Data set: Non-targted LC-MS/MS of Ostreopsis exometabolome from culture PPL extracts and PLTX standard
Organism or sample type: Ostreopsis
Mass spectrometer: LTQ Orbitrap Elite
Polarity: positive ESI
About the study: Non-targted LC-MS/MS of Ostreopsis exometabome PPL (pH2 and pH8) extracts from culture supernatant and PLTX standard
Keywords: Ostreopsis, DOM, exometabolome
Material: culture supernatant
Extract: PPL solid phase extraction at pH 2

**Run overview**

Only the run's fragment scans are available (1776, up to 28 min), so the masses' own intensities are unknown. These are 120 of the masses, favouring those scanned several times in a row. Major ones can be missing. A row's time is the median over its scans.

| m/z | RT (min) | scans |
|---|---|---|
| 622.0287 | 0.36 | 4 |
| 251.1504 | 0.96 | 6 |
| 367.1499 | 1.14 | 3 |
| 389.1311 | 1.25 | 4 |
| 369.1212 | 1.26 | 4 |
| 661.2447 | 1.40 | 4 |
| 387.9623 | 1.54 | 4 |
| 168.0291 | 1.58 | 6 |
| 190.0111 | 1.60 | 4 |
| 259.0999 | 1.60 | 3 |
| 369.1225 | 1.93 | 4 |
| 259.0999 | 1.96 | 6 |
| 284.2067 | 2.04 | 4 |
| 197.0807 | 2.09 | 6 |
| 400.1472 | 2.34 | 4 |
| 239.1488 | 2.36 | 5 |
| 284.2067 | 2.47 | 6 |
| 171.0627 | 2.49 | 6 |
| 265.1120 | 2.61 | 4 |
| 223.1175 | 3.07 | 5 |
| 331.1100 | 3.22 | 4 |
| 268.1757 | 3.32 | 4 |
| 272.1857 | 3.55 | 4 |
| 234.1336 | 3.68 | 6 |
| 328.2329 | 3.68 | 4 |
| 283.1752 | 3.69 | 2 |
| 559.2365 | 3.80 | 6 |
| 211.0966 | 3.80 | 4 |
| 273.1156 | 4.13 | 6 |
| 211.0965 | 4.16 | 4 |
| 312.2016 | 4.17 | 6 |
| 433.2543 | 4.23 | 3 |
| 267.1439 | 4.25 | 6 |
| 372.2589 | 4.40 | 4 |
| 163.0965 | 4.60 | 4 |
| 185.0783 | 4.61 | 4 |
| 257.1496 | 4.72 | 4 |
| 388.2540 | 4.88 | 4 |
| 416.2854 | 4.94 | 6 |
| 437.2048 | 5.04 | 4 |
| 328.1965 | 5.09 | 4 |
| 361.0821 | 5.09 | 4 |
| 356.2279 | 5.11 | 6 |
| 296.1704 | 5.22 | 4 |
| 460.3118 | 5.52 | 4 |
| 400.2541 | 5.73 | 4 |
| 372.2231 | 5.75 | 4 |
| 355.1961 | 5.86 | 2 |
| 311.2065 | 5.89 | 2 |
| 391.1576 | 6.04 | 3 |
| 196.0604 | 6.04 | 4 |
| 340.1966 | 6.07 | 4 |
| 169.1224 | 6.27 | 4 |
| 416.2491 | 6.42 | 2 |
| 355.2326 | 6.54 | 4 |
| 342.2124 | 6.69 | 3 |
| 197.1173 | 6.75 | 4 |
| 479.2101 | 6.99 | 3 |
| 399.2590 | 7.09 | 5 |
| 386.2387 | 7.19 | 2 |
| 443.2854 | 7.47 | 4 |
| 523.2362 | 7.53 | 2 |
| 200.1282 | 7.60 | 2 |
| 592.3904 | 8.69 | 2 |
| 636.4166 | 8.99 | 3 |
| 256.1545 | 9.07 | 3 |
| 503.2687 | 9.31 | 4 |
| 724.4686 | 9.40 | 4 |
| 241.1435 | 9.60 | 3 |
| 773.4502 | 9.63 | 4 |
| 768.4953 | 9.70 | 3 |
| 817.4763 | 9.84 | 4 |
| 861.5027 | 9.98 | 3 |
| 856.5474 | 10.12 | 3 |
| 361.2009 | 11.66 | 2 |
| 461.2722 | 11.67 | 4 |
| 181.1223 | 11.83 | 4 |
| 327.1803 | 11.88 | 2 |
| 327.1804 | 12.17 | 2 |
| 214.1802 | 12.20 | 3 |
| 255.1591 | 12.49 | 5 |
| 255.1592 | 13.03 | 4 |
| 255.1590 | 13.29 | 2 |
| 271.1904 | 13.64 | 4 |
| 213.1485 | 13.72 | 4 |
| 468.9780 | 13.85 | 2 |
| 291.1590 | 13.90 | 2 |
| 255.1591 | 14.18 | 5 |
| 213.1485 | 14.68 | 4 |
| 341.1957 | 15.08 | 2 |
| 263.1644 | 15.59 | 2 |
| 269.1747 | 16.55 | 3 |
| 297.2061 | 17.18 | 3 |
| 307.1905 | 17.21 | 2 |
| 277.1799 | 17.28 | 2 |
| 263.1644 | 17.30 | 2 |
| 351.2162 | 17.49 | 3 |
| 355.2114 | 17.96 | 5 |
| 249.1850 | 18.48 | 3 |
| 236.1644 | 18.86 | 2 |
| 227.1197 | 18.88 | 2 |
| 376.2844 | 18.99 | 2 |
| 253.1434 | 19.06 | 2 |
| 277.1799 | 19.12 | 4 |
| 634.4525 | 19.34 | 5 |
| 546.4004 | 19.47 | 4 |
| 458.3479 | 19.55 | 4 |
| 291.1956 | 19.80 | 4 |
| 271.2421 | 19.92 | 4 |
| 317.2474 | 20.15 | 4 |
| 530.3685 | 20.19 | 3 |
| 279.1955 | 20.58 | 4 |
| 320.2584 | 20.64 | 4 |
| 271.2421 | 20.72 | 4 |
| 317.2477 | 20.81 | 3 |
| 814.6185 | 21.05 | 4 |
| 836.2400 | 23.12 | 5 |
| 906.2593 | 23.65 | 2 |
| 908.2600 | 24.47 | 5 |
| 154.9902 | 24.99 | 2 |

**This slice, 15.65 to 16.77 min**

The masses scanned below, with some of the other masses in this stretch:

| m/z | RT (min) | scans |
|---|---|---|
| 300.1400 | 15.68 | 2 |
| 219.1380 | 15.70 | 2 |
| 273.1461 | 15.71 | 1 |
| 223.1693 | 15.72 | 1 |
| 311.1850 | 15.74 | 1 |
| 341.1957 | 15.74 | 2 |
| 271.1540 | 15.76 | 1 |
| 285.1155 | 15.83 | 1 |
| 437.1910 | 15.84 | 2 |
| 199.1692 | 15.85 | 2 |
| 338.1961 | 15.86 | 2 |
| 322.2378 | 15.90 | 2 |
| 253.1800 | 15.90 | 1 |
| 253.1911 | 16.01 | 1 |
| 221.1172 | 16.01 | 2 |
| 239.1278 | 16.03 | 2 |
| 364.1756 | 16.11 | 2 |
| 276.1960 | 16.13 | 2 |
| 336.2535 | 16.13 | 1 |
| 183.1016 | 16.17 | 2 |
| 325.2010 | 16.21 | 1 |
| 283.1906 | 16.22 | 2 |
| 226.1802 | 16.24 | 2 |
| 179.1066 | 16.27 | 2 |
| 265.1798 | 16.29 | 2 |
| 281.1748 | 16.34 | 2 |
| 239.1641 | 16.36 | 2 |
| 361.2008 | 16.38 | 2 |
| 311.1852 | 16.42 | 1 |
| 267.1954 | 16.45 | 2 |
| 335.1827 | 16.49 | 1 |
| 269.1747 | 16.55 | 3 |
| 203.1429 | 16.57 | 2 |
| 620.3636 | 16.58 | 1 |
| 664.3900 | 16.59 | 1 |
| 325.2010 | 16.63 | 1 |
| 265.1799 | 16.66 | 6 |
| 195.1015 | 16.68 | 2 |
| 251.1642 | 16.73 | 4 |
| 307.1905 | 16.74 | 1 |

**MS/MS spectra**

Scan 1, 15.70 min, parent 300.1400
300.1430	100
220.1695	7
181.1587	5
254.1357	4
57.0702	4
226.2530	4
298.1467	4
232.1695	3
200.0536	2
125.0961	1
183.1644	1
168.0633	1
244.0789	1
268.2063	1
Small ions: 125.0961 C8H13O+, 57.0702 C4H9+.

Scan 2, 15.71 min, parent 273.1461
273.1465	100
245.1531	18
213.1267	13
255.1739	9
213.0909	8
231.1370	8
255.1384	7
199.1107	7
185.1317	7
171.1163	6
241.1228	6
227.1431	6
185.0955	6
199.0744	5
The ion is C15H22NaO3+. This ion alone may not settle the call.

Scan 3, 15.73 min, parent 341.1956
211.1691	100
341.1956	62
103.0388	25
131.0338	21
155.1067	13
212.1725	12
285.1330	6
Candidate ion formulas, none certain: C18H29O6+ 0.84. If C18H29O6+: fragment formulas: 285.1330 C14H21O6+, 211.1691 C13H23O2+, 155.1067 C9H15O2+, 131.0338 C5H7O4+, 103.0388 C4H7O3+.

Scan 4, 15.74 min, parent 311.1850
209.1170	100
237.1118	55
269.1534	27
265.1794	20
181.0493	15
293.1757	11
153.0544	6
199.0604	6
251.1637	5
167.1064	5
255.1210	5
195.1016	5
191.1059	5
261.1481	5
Likely formula C17H26O5 ([M+H]+, ion C17H27O5+).
Fragment ions: 153.0544: C8H9O3+ | 167.1064: C10H15O2+ | 181.0493: C9H9O4+ | 191.1059: C12H15O2+ | 195.1016: C11H15O3+ | 199.0604: C9H11O5+ | 209.1170: C12H17O3+ | 237.1118: C13H17O4+ | 251.1637: C15H23O3+ | 261.1481: C16H21O3+ | 265.1794: C16H25O3+

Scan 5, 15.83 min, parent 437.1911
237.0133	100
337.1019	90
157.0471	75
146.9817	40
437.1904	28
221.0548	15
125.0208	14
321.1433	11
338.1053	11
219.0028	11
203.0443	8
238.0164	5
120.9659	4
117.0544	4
Candidate ion formulas, none certain: C17H35NaO9P+ 0.67. If right, neutral C17H35O9P, [M+Na]+. If C17H35NaO9P+: assigned ions: 337.1019 C11H23NaO8P+, 321.1433 C12H27NaO6P+, 237.0133 C5H11NaO7P+, 221.0548 C6H15NaO5P+, 219.0028 C5H9NaO6P+, 203.0443 C6H13NaO4P+, 157.0471 C5H10NaO4+, 146.9817 C2H5NaO4P+, 125.0208 C4H6NaO3+, 117.0544 C5H9O3+.

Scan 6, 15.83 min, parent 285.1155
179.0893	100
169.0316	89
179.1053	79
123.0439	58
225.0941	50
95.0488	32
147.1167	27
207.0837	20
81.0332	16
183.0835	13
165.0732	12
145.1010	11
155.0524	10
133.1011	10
Ion formula probably C14H21O4S+.
Fragment ions: 81.0332: C5H5O+ | 95.0488: C6H7O+ | 123.0439: C7H7O2+ | 133.1011: C10H13+ | 145.1010: C11H13+ | 147.1167: C11H15+ | 155.0524: C8H11OS+ | 165.0732: C10H13S+ | 169.0316: C8H9O2S+ | 179.0893: C11H15S+ | 183.0835: C10H15OS+ | 207.0837: C12H15OS+ | 225.0941: C12H17O2S+

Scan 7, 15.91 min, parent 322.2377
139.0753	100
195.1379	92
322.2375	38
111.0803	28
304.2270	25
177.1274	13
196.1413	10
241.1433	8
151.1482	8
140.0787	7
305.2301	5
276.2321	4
Likely formula C19H31NO3 ([M+H]+, ion C19H32NO3+).
Fragment ions: 111.0803: C7H11O+ | 139.0753: C8H11O2+ | 151.1482: C11H19+ | 177.1274: C12H17O+ | 195.1379: C12H19O2+ | 276.2321: C18H30NO+ | 304.2270: C19H30NO2+ | 322.2375: C19H32NO3+ precursor

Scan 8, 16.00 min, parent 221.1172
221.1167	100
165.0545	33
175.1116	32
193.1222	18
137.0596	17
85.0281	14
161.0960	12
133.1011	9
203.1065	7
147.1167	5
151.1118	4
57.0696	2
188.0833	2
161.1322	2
The ion is C13H17O3+.
Fragment ions: 57.0696: C4H9+ | 85.0281: C4H5O2+ | 133.1011: C10H13+ | 137.0596: C8H9O2+ | 147.1167: C11H15+ | 151.1118: C10H15O+ | 161.0960: C11H13O+ | 165.0545: C9H9O3+ | 175.1116: C12H15O+ | 193.1222: C12H17O2+ | 203.1065: C13H15O2+ | 221.1167: C13H17O3+ precursor

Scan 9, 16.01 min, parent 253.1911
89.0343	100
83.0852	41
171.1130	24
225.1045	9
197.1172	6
Tentatively N,N'-Dicyclohexyloxamide, O=C(NC1CCCCC1)C(=O)NC1CCCCC1 (C14H24N2O2, [M+H]+).
Fragment ions: 83.0852: C6H11+ | 89.0343: C2H5N2O2+ | 171.1130: C8H15N2O2+
Structure candidates for C14H24N2O2 [M+H]+, most likely first: N,N'-Dicyclohexyloxamide, O=C(NC1CCCCC1)C(=O)NC1CCCCC1: 0.58 | something else: 0.42

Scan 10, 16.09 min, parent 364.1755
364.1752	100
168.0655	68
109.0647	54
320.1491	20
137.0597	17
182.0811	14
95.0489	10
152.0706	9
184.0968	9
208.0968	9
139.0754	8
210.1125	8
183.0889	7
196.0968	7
Likely formula C19H25NO6 ([M+H]+, ion C19H26NO6+).
Fragment ions: 95.0489: C6H7O+ | 109.0647: C7H9O+ | 137.0597: C8H9O2+ | 139.0754: C8H11O2+ | 152.0706: C8H10NO2+ | 168.0655: C8H10NO3+ | 182.0811: C9H12NO3+ | 183.0889: C9H13NO3+• | 184.0968: C9H14NO3+ | 196.0968: C10H14NO3+ | 208.0968: C11H14NO3+ | 210.1125: C11H16NO3+ | 320.1491: C17H22NO5+ | 364.1752: C19H26NO6+ precursor

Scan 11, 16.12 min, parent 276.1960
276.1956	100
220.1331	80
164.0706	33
The ion is C17H26NO2+.
Fragment ions: 164.0706: C9H10NO2+ | 220.1331: C13H18NO2+ | 276.1956: C17H26NO2+ precursor

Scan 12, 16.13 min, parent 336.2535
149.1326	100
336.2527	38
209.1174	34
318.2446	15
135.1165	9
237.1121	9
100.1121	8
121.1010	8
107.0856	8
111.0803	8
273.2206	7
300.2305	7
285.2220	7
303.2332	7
The ion is C20H34NO3+.
Fragment ions: 100.1121: C6H14N+ | 107.0856: C8H11+ | 111.0803: C7H11O+ | 121.1010: C9H13+ | 135.1165: C10H15+ | 149.1326: C11H17+ | 209.1174: C12H17O3+ | 273.2206: C19H29O+ | 336.2527: C20H34NO3+ precursor

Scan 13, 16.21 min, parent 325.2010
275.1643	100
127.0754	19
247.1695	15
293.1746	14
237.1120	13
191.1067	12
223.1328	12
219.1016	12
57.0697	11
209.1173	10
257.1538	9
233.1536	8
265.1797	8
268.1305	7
The ion is C18H29O5+.
Fragment ions: 57.0697: C4H9+ | 127.0754: C7H11O2+ | 191.1067: C12H15O2+ | 209.1173: C12H17O3+ | 223.1328: C13H19O3+ | 233.1536: C15H21O2+ | 237.1120: C13H17O4+ | 247.1695: C16H23O2+ | 257.1538: C17H21O2+ | 265.1797: C16H25O3+ | 275.1643: C17H23O3+ | 293.1746: C17H25O4+

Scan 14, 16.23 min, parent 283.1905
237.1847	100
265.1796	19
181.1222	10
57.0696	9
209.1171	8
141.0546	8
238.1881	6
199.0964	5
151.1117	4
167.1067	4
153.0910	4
Likely formula C16H26O4 ([M+H]+, ion C16H27O4+).
Fragment ions: 57.0696: C4H9+ | 141.0546: C7H9O3+ | 151.1117: C10H15O+ | 153.0910: C9H13O2+ | 167.1067: C10H15O2+ | 181.1222: C11H17O2+ | 199.0964: C10H15O4+ | 209.1171: C12H17O3+ | 237.1847: C15H25O2+ | 265.1796: C16H25O3+

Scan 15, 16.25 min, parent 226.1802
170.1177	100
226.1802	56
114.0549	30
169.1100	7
Likely formula C13H23NO2 ([M+H]+, ion C13H24NO2+).
Fragment ions: 114.0549: C5H8NO2+ | 170.1177: C9H16NO2+ | 226.1802: C13H24NO2+ precursor

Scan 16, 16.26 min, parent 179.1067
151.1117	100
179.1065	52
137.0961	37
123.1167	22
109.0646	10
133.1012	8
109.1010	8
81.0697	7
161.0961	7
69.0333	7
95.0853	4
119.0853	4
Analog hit: Geranic acid | CC(C)=CCCC(C)=CC(=O)O | [M+H-H2O]+ | delta +27.9949 | +CO. That gives C11H15O2+. The formula is firmer than the structure.
Fragment ions: 69.0333: C4H5O+ | 81.0697: C6H9+ | 95.0853: C7H11+ | 109.0646: C7H9O+ | 109.1010: C8H13+ | 123.1167: C9H15+ | 133.1012: C10H13+ | 137.0961: C9H13O+ | 151.1117: C10H15O+ | 161.0961: C11H13O+ | 179.1065: C11H15O2+ precursor

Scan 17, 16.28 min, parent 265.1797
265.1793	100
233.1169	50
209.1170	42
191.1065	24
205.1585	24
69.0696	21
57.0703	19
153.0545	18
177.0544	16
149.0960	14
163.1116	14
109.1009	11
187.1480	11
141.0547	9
The ion is C16H25O3+.
Fragment ions: 57.0703: C4H9+ | 69.0696: C5H9+ | 109.1009: C8H13+ | 141.0547: C7H9O3+ | 149.0960: C10H13O+ | 153.0545: C8H9O3+ | 163.1116: C11H15O+ | 187.1480: C14H19+ | 191.1065: C12H15O2+ | 205.1585: C14H21O+ | 209.1170: C12H17O3+ | 265.1793: C16H25O3+ precursor

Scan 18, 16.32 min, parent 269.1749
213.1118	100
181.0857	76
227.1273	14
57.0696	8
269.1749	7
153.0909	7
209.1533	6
Likely formula C15H24O4 ([M+H]+, ion C15H25O4+).
Fragment ions: 57.0696: C4H9+ | 153.0909: C9H13O2+ | 181.0857: C10H13O3+ | 209.1533: C13H21O2+ | 213.1118: C11H17O4+ | 227.1273: C12H19O4+ | 269.1749: C15H25O4+ precursor

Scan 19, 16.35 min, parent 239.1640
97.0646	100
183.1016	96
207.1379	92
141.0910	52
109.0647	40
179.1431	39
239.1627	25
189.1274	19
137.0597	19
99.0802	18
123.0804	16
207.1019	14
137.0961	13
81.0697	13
The ion is C14H23O3+.
Fragment ions: 81.0697: C6H9+ | 97.0646: C6H9O+ | 99.0802: C6H11O+ | 109.0647: C7H9O+ | 123.0804: C8H11O+ | 137.0597: C8H9O2+ | 137.0961: C9H13O+ | 141.0910: C8H13O2+ | 179.1431: C12H19O+ | 183.1016: C10H15O3+ | 189.1274: C13H17O+ | 207.1379: C13H19O2+ | 239.1627: C14H23O3+ precursor

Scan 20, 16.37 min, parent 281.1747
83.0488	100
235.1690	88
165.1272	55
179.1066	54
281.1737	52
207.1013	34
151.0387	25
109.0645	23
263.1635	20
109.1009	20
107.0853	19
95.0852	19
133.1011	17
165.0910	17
Likely formula C16H24O4 ([M+H]+, ion C16H25O4+).
Fragment ions: 83.0488: C5H7O+ | 95.0852: C7H11+ | 107.0853: C8H11+ | 109.0645: C7H9O+ | 109.1009: C8H13+ | 133.1011: C10H13+ | 151.0387: C8H7O3+ | 165.0910: C10H13O2+ | 165.1272: C11H17O+ | 179.1066: C11H15O2+ | 207.1013: C12H15O3+ | 235.1690: C15H23O2+ | 263.1635: C16H23O3+ | 281.1737: C16H25O4+ precursor

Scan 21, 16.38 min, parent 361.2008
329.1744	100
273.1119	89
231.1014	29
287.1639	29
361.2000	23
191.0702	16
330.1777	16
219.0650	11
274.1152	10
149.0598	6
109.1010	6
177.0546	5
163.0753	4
The ion is C21H29O5+.
Fragment ions: 109.1010: C8H13+ | 149.0598: C9H9O2+ | 163.0753: C10H11O2+ | 177.0546: C10H9O3+ | 191.0702: C11H11O3+ | 219.0650: C12H11O4+ | 231.1014: C14H15O3+ | 273.1119: C16H17O4+ | 287.1639: C18H23O3+ | 329.1744: C20H25O4+ | 361.2000: C21H29O5+ precursor

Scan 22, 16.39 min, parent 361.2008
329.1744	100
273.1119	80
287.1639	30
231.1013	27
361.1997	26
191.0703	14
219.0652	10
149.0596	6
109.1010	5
The ion is C21H29O5+.
Fragment ions: 109.1010: C8H13+ | 149.0596: C9H9O2+ | 191.0703: C11H11O3+ | 219.0652: C12H11O4+ | 231.1013: C14H15O3+ | 273.1119: C16H17O4+ | 287.1639: C18H23O3+ | 329.1744: C20H25O4+ | 361.1997: C21H29O5+ precursor

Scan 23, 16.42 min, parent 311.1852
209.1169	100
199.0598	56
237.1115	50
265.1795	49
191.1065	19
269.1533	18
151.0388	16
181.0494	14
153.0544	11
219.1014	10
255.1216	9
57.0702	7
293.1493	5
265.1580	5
Likely formula C17H26O5 ([M+H]+, ion C17H27O5+).
Fragment ions: 57.0702: C4H9+ | 151.0388: C8H7O3+ | 153.0544: C8H9O3+ | 181.0494: C9H9O4+ | 191.1065: C12H15O2+ | 199.0598: C9H11O5+ | 209.1169: C12H17O3+ | 237.1115: C13H17O4+ | 255.1216: C13H19O5+ | 265.1795: C16H25O3+

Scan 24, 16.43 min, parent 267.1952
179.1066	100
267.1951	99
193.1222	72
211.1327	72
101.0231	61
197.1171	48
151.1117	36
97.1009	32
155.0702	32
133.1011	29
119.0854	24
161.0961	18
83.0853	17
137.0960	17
The ion is C16H27O3+.
Fragment ions: 83.0853: C6H11+ | 97.1009: C7H13+ | 101.0231: C4H5O3+ | 119.0854: C9H11+ | 133.1011: C10H13+ | 137.0960: C9H13O+ | 151.1117: C10H15O+ | 155.0702: C8H11O3+ | 179.1066: C11H15O2+ | 193.1222: C12H17O2+ | 197.1171: C11H17O3+ | 211.1327: C12H19O3+ | 267.1951: C16H27O3+ precursor

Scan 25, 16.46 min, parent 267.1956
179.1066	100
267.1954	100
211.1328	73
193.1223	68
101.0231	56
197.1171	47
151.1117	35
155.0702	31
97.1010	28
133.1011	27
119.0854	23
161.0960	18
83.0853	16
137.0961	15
The ion is C16H27O3+.
Fragment ions: 83.0853: C6H11+ | 97.1010: C7H13+ | 101.0231: C4H5O3+ | 119.0854: C9H11+ | 133.1011: C10H13+ | 137.0961: C9H13O+ | 151.1117: C10H15O+ | 155.0702: C8H11O3+ | 179.1066: C11H15O2+ | 193.1223: C12H17O2+ | 197.1171: C11H17O3+ | 211.1328: C12H19O3+ | 267.1954: C16H27O3+ precursor

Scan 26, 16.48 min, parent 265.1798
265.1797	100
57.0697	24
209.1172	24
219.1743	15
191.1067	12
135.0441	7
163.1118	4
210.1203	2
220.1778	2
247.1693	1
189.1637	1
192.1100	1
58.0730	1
The ion is C16H25O3+.
Fragment ions: 57.0697: C4H9+ | 135.0441: C8H7O2+ | 163.1118: C11H15O+ | 189.1637: C14H21+ | 191.1067: C12H15O2+ | 209.1172: C12H17O3+ | 219.1743: C15H23O+ | 247.1693: C16H23O2+ | 265.1797: C16H25O3+ precursor

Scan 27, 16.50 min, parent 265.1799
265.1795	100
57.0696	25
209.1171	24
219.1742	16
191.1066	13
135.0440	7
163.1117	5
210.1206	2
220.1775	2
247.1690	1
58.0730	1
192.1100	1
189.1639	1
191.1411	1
The ion is C16H25O3+.
Fragment ions: 57.0696: C4H9+ | 135.0440: C8H7O2+ | 163.1117: C11H15O+ | 189.1639: C14H21+ | 191.1066: C12H15O2+ | 209.1171: C12H17O3+ | 219.1742: C15H23O+ | 247.1690: C16H23O2+ | 265.1795: C16H25O3+ precursor

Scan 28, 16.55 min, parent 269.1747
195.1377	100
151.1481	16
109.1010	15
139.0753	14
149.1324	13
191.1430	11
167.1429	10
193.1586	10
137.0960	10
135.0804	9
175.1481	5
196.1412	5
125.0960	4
Likely formula C15H24O4 ([M+H]+, ion C15H25O4+).
Fragment ions: 109.1010: C8H13+ | 125.0960: C8H13O+ | 135.0804: C9H11O+ | 137.0960: C9H13O+ | 139.0753: C8H11O2+ | 149.1324: C11H17+ | 151.1481: C11H19+ | 167.1429: C11H19O+ | 175.1481: C13H19+ | 191.1430: C13H19O+ | 193.1586: C13H21O+ | 195.1377: C12H19O2+

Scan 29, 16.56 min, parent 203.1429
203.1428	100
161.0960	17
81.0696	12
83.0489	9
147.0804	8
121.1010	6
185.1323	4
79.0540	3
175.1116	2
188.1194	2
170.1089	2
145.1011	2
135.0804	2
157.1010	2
The ion is C14H19O+.
Fragment ions: 79.0540: C6H7+ | 81.0696: C6H9+ | 83.0489: C5H7O+ | 121.1010: C9H13+ | 135.0804: C9H11O+ | 145.1011: C11H13+ | 147.0804: C10H11O+ | 157.1010: C12H13+ | 161.0960: C11H13O+ | 170.1089: C13H14+• | 175.1116: C12H15O+ | 185.1323: C14H17+ | 188.1194: C13H16O+• | 203.1428: C14H19O+ precursor

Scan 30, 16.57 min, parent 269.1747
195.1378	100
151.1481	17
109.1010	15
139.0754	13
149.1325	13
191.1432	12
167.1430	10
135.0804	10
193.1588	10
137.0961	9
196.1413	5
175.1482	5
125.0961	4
Likely formula C15H24O4 ([M+H]+, ion C15H25O4+).
Fragment ions: 109.1010: C8H13+ | 125.0961: C8H13O+ | 135.0804: C9H11O+ | 137.0961: C9H13O+ | 139.0754: C8H11O2+ | 149.1325: C11H17+ | 151.1481: C11H19+ | 167.1430: C11H19O+ | 175.1482: C13H19+ | 191.1432: C13H19O+ | 193.1588: C13H21O+ | 195.1378: C12H19O2+

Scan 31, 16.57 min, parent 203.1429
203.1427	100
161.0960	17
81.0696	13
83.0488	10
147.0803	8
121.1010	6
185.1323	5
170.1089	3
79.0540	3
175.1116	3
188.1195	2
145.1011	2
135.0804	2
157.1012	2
The ion is C14H19O+.
Fragment ions: 79.0540: C6H7+ | 81.0696: C6H9+ | 83.0488: C5H7O+ | 121.1010: C9H13+ | 135.0804: C9H11O+ | 145.1011: C11H13+ | 147.0803: C10H11O+ | 157.1012: C12H13+ | 161.0960: C11H13O+ | 170.1089: C13H14+• | 175.1116: C12H15O+ | 185.1323: C14H17+ | 188.1195: C13H16O+• | 203.1427: C14H19O+ precursor

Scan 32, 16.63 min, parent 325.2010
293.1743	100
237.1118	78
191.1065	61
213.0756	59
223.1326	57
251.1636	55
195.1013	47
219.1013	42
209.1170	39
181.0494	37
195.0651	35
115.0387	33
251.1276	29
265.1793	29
The ion is C18H29O5+.
Fragment ions: 115.0387: C5H7O3+ | 181.0494: C9H9O4+ | 191.1065: C12H15O2+ | 195.0651: C10H11O4+ | 195.1013: C11H15O3+ | 209.1170: C12H17O3+ | 213.0756: C10H13O5+ | 223.1326: C13H19O3+ | 237.1118: C13H17O4+ | 251.1276: C14H19O4+ | 251.1636: C15H23O3+ | 265.1793: C16H25O3+ | 293.1743: C17H25O4+

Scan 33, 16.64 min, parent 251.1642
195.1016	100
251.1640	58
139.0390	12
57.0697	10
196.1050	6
The ion is C15H23O3+.
Fragment ions: 57.0697: C4H9+ | 139.0390: C7H7O3+ | 195.1016: C11H15O3+ | 251.1640: C15H23O3+ precursor

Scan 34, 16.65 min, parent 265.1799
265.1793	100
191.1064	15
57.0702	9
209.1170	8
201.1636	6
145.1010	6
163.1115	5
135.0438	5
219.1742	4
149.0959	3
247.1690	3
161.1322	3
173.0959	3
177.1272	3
The ion is C16H25O3+.
Fragment ions: 57.0702: C4H9+ | 135.0438: C8H7O2+ | 145.1010: C11H13+ | 149.0959: C10H13O+ | 161.1322: C12H17+ | 163.1115: C11H15O+ | 177.1272: C12H17O+ | 191.1064: C12H15O2+ | 201.1636: C15H21+ | 209.1170: C12H17O3+ | 219.1742: C15H23O+ | 247.1690: C16H23O2+ | 265.1793: C16H25O3+ precursor

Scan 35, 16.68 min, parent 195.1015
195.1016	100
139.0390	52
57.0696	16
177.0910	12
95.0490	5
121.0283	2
The ion is C11H15O3+.
Fragment ions: 57.0696: C4H9+ | 95.0490: C6H7O+ | 121.0283: C7H5O2+ | 139.0390: C7H7O3+ | 177.0910: C11H13O2+ | 195.1016: C11H15O3+ precursor

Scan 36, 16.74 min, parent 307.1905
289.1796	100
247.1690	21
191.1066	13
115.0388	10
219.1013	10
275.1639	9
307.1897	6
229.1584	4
Likely formula C18H26O4 ([M+H]+, ion C18H27O4+).
Fragment ions: 115.0388: C5H7O3+ | 191.1066: C12H15O2+ | 219.1013: C13H15O3+ | 229.1584: C16H21O+ | 247.1690: C16H23O2+ | 275.1639: C17H23O3+ | 289.1796: C18H25O3+ | 307.1897: C18H27O4+ precursor

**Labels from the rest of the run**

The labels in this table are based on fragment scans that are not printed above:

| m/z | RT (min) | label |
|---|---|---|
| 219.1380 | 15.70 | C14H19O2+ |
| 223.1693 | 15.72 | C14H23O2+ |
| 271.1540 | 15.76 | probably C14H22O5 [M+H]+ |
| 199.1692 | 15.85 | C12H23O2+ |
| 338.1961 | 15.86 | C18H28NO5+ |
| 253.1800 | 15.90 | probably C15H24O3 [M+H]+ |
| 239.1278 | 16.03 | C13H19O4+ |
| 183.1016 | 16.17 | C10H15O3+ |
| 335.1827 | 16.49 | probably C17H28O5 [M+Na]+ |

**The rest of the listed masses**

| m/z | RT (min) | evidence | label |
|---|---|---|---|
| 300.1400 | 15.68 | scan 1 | unknown |
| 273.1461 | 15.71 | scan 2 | probably C15H22NaO3+ |
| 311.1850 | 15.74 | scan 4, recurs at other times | probably C17H26O5 [M+H]+ (perhaps background, or a peak's tail) |
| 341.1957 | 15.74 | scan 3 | unknown |
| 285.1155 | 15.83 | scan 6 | tentatively C14H21O4S+ |
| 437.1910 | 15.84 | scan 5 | unknown |
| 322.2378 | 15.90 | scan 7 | probably C19H31NO3 [M+H]+ |
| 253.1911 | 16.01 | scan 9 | tentatively N,N'-Dicyclohexyloxamide, C14H24N2O2 [M+H]+ |
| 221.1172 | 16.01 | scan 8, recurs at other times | C13H17O3+ (perhaps background, or a peak's tail) |
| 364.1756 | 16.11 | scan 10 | probably C19H25NO6 [M+H]+ |
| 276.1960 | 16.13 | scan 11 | C17H26NO2+ |
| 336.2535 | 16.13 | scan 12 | C20H34NO3+ |
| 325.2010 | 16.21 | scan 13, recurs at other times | C18H29O5+ (perhaps background, or a peak's tail) |
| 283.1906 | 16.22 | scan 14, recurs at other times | probably C16H26O4 [M+H]+ (perhaps background, or a peak's tail) |
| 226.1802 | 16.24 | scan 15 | probably C13H23NO2 [M+H]+ |
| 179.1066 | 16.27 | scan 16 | C11H15O2+ |
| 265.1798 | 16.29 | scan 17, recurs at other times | C16H25O3+ (perhaps background, or a peak's tail) |
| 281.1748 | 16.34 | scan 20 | probably C16H24O4 [M+H]+ |
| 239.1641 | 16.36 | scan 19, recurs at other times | C14H23O3+ (perhaps background, or a peak's tail) |
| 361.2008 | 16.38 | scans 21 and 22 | C21H29O5+ |
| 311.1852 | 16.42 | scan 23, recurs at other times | probably C17H26O5 [M+H]+ (perhaps background, or a peak's tail) |
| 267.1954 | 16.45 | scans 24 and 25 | C16H27O3+ |
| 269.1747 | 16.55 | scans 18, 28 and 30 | probably C15H24O4 [M+H]+ |
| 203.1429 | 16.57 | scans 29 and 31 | C14H19O+ |
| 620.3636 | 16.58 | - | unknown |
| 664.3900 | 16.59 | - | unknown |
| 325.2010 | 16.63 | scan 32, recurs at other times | C18H29O5+ (perhaps background, or a peak's tail) |
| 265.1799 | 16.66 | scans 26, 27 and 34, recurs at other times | C16H25O3+ (perhaps background, or a peak's tail) |
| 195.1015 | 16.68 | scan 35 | C11H15O3+ |
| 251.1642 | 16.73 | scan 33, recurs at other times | C15H23O3+ (perhaps background, or a peak's tail) |
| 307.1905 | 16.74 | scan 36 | probably C18H26O4 [M+H]+ |